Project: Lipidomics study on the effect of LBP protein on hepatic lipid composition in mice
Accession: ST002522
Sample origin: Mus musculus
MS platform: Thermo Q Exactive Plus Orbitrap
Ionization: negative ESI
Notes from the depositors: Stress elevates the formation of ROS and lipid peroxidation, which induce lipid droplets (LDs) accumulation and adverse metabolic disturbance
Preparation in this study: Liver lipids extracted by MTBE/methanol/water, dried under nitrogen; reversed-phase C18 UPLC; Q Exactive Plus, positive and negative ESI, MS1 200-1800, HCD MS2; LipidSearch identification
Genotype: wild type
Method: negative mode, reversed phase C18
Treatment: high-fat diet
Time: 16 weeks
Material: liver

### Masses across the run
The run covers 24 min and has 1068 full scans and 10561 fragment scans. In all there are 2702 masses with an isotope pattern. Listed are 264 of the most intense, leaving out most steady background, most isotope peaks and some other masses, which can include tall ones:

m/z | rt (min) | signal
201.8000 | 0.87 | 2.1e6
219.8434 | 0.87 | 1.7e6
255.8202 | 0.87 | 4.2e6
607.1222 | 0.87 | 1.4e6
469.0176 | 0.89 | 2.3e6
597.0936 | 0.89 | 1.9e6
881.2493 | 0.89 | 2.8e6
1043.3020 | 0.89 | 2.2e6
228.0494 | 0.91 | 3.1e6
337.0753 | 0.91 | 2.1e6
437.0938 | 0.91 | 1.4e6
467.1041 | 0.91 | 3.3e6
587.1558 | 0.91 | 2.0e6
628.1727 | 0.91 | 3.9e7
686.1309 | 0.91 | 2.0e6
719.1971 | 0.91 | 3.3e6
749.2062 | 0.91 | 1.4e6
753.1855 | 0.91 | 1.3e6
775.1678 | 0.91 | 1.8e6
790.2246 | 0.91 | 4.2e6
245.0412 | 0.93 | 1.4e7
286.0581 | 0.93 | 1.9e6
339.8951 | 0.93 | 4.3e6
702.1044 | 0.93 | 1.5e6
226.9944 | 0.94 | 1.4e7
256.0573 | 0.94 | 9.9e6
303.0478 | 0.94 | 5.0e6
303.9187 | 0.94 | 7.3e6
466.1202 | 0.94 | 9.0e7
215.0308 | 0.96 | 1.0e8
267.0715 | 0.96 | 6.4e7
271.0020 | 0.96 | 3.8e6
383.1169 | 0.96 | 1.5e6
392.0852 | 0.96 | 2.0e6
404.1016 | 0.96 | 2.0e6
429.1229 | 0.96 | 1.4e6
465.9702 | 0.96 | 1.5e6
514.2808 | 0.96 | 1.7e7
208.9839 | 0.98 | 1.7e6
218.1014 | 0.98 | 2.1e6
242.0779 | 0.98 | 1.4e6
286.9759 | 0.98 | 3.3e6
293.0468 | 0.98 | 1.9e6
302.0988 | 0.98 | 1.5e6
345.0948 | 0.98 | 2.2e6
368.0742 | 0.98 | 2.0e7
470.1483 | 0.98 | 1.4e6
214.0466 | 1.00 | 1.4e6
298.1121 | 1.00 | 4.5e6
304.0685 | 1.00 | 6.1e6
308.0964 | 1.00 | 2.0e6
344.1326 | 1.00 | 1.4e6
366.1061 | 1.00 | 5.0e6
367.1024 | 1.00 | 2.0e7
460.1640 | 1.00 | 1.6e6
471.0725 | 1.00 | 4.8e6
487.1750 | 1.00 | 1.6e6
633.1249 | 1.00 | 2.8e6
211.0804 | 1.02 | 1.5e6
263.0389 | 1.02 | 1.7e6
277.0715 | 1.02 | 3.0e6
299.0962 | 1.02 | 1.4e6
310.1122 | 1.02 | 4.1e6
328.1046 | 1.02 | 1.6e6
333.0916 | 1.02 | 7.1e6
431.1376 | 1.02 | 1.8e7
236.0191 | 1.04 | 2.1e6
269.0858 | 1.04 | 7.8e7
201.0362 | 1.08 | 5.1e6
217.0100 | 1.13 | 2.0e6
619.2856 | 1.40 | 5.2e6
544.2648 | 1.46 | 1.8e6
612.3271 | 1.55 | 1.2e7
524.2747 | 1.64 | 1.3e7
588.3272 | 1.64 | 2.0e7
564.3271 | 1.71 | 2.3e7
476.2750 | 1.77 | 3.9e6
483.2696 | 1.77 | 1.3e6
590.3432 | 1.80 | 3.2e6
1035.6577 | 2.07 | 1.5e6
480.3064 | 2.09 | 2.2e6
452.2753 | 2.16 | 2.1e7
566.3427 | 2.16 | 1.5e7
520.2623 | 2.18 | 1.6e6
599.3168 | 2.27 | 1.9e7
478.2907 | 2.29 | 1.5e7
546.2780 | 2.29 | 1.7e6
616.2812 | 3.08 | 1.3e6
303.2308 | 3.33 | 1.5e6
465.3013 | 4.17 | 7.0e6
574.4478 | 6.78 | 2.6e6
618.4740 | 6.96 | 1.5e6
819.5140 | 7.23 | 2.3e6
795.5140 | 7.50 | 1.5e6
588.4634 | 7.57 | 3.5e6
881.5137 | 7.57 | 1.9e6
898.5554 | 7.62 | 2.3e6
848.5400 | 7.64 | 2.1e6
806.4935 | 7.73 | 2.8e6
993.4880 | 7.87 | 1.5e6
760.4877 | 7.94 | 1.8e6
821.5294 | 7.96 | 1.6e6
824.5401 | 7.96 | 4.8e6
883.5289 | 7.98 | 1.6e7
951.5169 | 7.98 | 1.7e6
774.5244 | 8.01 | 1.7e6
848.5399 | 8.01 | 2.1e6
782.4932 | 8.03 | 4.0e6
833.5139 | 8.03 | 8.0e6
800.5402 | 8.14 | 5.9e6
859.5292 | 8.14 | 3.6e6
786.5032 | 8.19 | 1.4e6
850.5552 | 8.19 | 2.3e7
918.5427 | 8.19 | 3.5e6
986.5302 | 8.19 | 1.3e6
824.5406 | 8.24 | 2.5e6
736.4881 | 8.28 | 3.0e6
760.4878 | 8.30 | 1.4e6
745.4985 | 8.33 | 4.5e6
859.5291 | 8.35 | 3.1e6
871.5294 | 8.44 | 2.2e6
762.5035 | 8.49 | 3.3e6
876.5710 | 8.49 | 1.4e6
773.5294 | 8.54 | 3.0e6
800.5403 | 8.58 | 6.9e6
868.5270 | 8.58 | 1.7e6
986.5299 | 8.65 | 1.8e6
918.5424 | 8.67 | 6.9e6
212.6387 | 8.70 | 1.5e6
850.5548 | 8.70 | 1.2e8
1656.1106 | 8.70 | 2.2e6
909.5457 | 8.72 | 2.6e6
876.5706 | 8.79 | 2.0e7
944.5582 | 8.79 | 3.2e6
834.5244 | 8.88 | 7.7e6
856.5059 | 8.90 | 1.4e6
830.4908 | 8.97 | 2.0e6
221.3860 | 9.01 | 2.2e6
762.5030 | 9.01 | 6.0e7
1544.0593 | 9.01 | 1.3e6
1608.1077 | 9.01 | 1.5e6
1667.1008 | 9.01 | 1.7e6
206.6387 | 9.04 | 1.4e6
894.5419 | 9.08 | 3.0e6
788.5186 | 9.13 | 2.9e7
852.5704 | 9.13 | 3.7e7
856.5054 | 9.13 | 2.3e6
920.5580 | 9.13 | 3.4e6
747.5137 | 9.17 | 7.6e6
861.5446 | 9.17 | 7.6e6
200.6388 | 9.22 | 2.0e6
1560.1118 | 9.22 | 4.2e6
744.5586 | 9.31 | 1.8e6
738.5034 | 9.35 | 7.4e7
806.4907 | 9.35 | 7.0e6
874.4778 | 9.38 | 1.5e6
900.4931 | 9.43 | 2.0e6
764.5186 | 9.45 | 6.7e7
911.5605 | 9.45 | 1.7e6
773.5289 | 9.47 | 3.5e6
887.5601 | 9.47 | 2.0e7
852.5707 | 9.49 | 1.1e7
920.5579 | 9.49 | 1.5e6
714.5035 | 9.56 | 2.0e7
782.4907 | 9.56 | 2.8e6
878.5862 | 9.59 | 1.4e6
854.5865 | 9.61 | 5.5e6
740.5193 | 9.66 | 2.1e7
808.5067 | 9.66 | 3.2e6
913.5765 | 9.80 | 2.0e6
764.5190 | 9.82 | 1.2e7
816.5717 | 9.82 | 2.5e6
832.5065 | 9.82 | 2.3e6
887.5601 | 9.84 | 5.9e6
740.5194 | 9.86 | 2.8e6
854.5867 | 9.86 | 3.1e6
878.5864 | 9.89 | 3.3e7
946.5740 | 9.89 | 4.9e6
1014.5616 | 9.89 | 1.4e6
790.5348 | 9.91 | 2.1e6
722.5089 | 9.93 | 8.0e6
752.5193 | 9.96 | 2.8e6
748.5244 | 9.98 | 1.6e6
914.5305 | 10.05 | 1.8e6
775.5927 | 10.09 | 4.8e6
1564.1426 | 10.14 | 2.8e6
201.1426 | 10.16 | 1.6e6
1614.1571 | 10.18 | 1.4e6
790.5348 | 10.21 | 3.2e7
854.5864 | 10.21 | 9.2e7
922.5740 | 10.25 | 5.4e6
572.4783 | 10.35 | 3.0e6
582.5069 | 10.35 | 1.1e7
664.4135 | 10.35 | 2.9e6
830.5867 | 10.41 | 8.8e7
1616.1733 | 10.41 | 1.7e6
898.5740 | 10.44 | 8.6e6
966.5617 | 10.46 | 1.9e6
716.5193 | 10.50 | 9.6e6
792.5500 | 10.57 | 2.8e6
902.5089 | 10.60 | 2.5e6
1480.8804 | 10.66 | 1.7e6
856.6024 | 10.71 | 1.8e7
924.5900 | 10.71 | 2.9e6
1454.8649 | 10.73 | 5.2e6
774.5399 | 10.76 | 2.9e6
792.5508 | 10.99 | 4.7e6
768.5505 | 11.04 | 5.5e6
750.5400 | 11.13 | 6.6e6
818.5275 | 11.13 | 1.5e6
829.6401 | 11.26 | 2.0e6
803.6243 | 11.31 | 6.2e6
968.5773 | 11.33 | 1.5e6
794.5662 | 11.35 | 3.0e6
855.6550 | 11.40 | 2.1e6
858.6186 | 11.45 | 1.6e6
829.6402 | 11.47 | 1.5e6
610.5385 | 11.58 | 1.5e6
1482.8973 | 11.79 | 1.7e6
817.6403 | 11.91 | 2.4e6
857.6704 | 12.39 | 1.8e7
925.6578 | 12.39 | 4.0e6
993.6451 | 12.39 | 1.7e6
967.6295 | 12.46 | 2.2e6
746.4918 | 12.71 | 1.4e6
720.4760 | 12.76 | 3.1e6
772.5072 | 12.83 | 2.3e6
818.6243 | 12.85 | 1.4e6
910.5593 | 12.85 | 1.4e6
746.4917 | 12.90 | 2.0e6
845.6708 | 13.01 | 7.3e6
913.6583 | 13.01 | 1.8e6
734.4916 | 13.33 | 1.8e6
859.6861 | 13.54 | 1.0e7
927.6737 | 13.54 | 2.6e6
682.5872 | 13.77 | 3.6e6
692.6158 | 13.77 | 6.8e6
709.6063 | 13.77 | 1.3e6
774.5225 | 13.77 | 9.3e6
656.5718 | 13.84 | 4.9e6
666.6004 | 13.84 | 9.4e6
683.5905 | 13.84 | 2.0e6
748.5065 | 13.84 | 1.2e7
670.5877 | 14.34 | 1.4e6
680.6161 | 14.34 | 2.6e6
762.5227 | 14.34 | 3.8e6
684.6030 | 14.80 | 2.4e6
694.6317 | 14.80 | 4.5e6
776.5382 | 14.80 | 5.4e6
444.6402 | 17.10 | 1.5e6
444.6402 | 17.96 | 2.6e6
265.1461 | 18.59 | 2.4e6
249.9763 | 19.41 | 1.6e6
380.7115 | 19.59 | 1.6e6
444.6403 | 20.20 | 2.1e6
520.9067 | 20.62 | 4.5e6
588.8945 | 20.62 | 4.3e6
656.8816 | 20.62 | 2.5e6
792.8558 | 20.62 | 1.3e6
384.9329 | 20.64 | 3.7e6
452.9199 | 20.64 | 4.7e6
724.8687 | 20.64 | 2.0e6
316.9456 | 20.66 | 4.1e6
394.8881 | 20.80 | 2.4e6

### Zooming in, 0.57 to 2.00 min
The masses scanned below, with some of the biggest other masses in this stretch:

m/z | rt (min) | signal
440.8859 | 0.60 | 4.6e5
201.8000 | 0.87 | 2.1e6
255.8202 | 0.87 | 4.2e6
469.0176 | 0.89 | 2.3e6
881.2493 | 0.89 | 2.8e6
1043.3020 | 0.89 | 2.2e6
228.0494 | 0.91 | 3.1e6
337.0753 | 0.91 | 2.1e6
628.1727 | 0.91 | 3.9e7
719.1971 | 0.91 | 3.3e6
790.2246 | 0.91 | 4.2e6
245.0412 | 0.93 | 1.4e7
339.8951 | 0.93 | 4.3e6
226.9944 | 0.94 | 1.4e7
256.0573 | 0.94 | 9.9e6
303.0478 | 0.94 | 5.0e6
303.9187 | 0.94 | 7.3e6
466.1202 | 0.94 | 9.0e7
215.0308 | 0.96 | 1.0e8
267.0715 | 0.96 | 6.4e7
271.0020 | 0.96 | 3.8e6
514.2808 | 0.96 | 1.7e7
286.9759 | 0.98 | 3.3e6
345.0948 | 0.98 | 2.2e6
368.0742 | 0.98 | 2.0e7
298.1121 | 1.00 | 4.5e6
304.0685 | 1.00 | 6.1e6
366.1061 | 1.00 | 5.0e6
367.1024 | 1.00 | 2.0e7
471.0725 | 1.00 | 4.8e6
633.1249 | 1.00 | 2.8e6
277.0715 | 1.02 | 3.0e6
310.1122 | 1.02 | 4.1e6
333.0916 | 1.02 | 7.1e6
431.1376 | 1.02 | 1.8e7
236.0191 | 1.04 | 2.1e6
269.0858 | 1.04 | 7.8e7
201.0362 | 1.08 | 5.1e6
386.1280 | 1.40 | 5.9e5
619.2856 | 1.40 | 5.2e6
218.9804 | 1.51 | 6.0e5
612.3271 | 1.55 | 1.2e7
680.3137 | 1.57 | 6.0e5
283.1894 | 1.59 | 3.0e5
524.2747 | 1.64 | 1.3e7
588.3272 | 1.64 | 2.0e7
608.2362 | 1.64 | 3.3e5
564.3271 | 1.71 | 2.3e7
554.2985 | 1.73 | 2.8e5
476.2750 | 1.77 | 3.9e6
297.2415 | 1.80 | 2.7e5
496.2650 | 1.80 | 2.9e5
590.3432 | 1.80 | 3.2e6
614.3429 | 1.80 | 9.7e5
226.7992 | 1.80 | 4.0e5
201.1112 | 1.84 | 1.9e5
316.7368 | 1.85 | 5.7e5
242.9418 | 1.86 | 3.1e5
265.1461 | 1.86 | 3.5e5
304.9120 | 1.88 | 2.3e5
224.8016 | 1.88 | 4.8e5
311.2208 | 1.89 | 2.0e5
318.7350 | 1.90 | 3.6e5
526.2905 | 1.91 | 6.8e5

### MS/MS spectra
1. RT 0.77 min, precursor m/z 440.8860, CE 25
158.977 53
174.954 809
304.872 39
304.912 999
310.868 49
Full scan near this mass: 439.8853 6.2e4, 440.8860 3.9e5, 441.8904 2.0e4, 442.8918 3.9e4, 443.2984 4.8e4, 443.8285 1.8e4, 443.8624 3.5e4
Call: Likely inorganic or metal-containing ion. A better scan would help confirm this. Estimated probability 0.78.

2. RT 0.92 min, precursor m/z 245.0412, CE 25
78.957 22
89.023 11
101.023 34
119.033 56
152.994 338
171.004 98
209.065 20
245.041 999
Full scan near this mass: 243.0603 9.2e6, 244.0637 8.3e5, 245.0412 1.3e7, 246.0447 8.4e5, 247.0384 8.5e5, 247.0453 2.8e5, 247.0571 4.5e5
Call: Composition C6H14O8P-; not identified further. Estimated probability 1.00.
Annotated peaks:
119.033 C4H7O4-
152.994 C3H6O5P- loss of C3H8O3
171.004 C3H8O6P- loss of C3H6O2
245.041 C6H14O8P- (precursor)

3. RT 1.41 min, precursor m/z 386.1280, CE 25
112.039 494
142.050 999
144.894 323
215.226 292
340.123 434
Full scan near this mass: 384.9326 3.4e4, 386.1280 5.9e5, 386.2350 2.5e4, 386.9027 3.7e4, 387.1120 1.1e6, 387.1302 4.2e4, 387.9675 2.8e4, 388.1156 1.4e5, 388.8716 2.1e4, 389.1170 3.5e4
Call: Composition C13H24NO12-; not identified further. Estimated probability 0.92.
Annotated peaks:
112.039 C5H6NO2-
142.050 C6H8NO3-
340.123 C12H22NO10- loss of CH2O2

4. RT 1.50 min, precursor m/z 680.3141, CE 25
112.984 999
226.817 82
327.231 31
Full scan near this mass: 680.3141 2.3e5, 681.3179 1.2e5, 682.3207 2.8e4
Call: Composition C32H52NNaO11P-; not identified further. Another ion of the same compound would help confirm this. Estimated probability 0.97.
Annotated peaks:
112.984 C2H2NaO4-

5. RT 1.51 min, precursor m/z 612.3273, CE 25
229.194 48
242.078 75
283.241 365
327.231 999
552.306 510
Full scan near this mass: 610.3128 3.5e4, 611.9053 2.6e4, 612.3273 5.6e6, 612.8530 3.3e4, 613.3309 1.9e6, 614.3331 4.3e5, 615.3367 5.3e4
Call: Fragments are those of a lysophosphatidylcholine. Mass fits LPC 22:6, C30H50NO7P, as [M+HCOO]-.
Annotated peaks:
229.194 C17H25-
242.078 C7H17NO6P-
283.241 C21H31-
327.231 C22H31O2-
552.306 C29H47NO7P- loss of C2H4O2

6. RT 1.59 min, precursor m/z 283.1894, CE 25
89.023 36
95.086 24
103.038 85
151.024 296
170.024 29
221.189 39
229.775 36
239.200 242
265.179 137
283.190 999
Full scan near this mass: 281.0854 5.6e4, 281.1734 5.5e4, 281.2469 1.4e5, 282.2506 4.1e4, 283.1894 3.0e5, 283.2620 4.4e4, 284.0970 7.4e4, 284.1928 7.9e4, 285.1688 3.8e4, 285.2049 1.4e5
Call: Ion C16H27O4-, likely [M-H]- of C16H28O4; structure open. A better scan would help confirm this. Estimated probability 0.84.
Annotated peaks:
95.086 C7H11-
103.038 C4H7O3-
221.189 C15H25O- loss of CH2O3
239.200 C15H27O2- loss of CO2
265.179 C16H25O3- loss of H2O
283.190 C16H27O4- (precursor)

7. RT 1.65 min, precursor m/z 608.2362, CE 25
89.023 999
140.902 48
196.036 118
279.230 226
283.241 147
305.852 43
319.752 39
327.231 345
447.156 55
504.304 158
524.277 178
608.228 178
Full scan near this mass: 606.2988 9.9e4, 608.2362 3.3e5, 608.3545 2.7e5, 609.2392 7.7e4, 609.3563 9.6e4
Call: Ranked ion formulas (unconfirmed): C35H34N3O7-, score 0.34.

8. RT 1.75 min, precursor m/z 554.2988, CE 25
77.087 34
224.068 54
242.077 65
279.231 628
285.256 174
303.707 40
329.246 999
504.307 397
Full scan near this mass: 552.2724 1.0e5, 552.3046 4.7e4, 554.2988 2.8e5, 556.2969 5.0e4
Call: Tentatively the lipid LPC 18:2 (C26H50NO7P, [M+Cl]-). Estimated probability 0.67.
Annotated peaks:
279.231 C18H31O2-
285.256 C21H33-

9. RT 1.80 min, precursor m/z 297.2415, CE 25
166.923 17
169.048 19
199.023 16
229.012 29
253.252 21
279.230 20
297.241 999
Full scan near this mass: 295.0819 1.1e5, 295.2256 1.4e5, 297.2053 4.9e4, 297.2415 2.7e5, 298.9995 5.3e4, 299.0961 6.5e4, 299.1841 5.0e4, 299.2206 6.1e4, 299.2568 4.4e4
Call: Composition C18H33O3-; not identified further.

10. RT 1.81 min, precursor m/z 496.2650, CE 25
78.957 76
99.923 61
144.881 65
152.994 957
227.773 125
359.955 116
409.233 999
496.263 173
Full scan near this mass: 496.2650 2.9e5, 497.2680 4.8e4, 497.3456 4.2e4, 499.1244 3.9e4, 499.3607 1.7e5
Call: Composition C22H43NO9P-; not identified further. Estimated probability 1.00. Class: Glycerophospholipids.
Annotated peaks:
152.994 C3H6O5P-
409.233 C19H38O7P- loss of C3H5NO2
496.263 C22H43NO9P- (precursor)

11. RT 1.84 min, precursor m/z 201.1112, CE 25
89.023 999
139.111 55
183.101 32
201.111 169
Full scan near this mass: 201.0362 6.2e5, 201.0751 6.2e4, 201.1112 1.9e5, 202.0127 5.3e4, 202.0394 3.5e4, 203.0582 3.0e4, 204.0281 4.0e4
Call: Best ion formula, uncertain: C10H17O4-. Some main peaks are unassigned, so the spectrum may be mixed. The spectrum may be mixed.

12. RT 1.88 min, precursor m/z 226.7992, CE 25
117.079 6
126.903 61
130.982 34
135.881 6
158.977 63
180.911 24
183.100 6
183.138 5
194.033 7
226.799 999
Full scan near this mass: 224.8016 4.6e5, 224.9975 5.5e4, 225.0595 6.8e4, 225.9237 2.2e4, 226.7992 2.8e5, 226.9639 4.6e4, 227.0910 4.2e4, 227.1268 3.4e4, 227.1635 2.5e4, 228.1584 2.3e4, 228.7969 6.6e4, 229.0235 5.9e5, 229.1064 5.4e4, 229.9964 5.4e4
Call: Likely inorganic or metal-containing ion. Estimated probability 0.80.

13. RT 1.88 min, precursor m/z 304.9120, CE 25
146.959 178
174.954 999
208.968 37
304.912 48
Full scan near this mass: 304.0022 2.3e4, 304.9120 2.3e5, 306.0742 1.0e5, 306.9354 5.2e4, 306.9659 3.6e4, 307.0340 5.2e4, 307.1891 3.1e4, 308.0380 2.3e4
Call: Likely inorganic or metal-containing ion. A better scan would help confirm this. Estimated probability 0.78.

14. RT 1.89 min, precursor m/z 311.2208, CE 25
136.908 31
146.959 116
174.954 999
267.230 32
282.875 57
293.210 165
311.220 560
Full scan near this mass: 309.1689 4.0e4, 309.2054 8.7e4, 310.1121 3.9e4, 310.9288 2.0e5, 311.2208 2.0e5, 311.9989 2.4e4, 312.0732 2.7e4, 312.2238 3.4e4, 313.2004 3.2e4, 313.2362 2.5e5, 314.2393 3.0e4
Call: Best ion formula, uncertain: C18H31O4-. Some main peaks are unassigned, so the spectrum may be mixed.

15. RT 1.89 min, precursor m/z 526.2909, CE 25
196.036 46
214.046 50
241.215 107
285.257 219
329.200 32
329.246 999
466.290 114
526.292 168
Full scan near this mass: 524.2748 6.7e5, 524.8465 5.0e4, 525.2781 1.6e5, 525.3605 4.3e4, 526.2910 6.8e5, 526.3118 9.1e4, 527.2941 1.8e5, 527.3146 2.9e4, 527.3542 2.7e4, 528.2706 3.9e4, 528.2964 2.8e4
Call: Level 3: LPE 22:5 | C27H46NO7P | [M-H]-.
Annotated peaks:
196.036 C5H11NO5P-
214.046 C5H13NO6P-
241.215 C15H29O2-
285.257 C21H33-
329.246 C22H33O2-
526.292 C27H45NO7P- (precursor)

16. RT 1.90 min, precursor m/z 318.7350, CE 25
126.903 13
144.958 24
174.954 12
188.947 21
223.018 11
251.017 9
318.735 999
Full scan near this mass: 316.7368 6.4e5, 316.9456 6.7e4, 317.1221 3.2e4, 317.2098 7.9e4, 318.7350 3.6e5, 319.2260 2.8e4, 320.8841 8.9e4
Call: Likely inorganic or metal-containing ion. Estimated probability 0.80.

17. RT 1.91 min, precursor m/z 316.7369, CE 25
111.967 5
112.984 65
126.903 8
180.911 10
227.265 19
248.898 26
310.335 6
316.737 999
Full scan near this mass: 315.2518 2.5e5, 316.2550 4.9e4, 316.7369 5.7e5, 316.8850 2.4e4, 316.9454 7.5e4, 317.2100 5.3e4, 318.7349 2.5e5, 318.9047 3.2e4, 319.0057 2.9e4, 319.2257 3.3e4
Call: Likely inorganic or metal-containing ion. Estimated probability 0.80.

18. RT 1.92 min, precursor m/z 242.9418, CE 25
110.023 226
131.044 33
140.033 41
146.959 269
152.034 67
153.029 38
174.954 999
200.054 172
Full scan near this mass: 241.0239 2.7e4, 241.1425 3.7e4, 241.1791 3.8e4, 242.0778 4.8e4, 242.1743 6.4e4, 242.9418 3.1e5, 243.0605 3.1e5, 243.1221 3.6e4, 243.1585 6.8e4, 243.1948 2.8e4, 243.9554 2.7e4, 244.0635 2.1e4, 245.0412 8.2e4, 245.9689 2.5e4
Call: Likely inorganic or metal-containing ion. Estimated probability 0.80. The spectrum may be mixed.

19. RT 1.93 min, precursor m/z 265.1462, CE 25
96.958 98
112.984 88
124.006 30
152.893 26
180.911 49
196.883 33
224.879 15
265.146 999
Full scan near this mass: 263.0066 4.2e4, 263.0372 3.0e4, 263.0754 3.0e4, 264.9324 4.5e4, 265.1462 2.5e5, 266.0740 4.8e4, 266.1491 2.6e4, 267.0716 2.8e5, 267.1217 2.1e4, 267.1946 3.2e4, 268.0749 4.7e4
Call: Likely inorganic or metal-containing ion. Estimated probability 0.80.

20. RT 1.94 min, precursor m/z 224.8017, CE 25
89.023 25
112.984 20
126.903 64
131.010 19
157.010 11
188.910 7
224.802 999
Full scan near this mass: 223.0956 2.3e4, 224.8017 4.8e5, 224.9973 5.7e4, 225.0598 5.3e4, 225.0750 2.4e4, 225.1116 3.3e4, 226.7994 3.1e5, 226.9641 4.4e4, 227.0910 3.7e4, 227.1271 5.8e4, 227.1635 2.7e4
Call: Likely inorganic or metal-containing ion. A better scan would help confirm this. Estimated probability 0.78.

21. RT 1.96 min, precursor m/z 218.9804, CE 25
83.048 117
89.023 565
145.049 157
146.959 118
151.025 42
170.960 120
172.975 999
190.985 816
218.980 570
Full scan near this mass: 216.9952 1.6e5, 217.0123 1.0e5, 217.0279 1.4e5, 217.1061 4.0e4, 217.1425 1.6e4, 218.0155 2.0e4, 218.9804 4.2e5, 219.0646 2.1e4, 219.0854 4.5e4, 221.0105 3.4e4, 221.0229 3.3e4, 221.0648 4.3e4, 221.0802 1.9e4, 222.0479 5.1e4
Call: Likely inorganic or metal-containing ion. Estimated probability 0.80.

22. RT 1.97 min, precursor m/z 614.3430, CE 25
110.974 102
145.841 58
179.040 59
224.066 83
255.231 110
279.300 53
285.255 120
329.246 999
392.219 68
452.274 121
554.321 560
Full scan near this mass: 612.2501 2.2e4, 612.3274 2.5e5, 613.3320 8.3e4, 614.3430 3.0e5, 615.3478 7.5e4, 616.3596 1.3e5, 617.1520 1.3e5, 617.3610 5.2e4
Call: Level 3: LPC 22:5 | C30H52NO7P | [M+HCOO]-.
Annotated peaks:
255.231 C16H31O2-
329.246 C22H33O2-
452.274 C21H43NO7P-
554.321 C29H49NO7P- loss of C2H4O2

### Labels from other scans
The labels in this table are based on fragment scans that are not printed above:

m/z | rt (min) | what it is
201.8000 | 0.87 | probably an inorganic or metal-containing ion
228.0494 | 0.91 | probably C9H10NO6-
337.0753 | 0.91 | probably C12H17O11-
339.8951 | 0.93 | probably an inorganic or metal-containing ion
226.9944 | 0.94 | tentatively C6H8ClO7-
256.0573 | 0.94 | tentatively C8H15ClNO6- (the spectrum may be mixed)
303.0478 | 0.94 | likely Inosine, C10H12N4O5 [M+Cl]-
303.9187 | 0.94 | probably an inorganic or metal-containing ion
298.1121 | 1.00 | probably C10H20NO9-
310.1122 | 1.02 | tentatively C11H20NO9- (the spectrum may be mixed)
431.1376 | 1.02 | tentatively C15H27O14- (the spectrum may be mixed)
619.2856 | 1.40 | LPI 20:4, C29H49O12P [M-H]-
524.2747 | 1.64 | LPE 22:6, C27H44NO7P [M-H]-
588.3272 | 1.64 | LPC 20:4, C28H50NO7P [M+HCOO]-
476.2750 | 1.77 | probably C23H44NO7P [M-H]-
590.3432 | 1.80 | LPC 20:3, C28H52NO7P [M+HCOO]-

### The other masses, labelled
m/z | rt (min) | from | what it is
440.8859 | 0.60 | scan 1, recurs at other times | probably an inorganic or metal-containing ion (perhaps background, or a peak's tail)
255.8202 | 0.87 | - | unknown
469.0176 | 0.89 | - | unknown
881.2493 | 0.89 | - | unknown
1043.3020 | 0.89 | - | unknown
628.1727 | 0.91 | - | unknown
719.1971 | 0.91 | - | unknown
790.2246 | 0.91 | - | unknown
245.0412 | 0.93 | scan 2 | C6H14O8P-
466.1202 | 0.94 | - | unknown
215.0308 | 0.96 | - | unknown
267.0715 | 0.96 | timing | probably [M-H]- of the molecule that gives 303.0478 (likely Inosine)
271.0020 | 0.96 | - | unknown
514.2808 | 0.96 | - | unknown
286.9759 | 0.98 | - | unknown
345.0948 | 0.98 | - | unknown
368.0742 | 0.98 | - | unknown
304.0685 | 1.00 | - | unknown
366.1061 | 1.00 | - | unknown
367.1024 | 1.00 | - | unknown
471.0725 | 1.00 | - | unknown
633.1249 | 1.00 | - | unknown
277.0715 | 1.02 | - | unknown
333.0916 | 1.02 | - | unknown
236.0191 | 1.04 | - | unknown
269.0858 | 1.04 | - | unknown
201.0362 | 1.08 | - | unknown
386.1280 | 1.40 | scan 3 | C13H24NO12-
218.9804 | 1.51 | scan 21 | probably an inorganic or metal-containing ion
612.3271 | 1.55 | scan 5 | LPC 22:6, C30H50NO7P [M+HCOO]-
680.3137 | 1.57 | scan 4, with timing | probably [M+HCOO+HCOONa]- of the molecule that gives 612.3271 (LPC 22:6)
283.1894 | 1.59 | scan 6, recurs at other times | probably C16H28O4 [M-H]- (perhaps background, or a peak's tail)
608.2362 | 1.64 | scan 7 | unknown
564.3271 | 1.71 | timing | probably [M+HCOO]- of the molecule that gives 554.2985 (tentatively LPC 18:2)
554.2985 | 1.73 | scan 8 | tentatively LPC 18:2, C26H50NO7P [M+Cl]-
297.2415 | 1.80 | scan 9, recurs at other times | probably C18H33O3- (perhaps background, or a peak's tail)
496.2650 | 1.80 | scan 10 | C22H43NO9P-
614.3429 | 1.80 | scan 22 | LPC 22:5, C30H52NO7P [M+HCOO]-
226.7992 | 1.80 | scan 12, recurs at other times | probably an inorganic or metal-containing ion (perhaps background, or a peak's tail)
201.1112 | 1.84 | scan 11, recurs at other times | tentatively C10H17O4- (the spectrum may be mixed) (perhaps background, or a peak's tail)
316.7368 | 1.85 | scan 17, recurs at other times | probably an inorganic or metal-containing ion (perhaps background, or a peak's tail)
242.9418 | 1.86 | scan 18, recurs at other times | probably an inorganic or metal-containing ion (perhaps background, or a peak's tail)
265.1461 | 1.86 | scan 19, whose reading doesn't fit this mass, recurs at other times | unknown (perhaps background, or a peak's tail)
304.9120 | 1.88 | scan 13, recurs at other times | probably an inorganic or metal-containing ion (perhaps background, or a peak's tail)
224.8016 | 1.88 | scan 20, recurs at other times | probably an inorganic or metal-containing ion (perhaps background, or a peak's tail)
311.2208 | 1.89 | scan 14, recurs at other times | tentatively C18H31O4- (the spectrum may be mixed) (perhaps background, or a peak's tail)
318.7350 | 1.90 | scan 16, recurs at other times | probably an inorganic or metal-containing ion (perhaps background, or a peak's tail)
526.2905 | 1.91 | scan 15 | LPE 22:5, C27H46NO7P [M-H]-

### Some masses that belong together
- At 0.94 min, 2 masses probably come from one molecule, likely Inosine (C10H12N4O5): 303.0478 [M+Cl]- and 267.0715 [M-H]-.
- At 1.55 min, 2 masses probably come from one molecule, LPC 22:6 (C30H50NO7P): 612.3271 [M+HCOO]- and 680.3137 [M+HCOO+HCOONa]-.
- At 1.73 min, 2 masses probably come from one molecule, tentatively LPC 18:2 (C26H50NO7P): 554.2985 [M+Cl]- and 564.3271 [M+HCOO]-.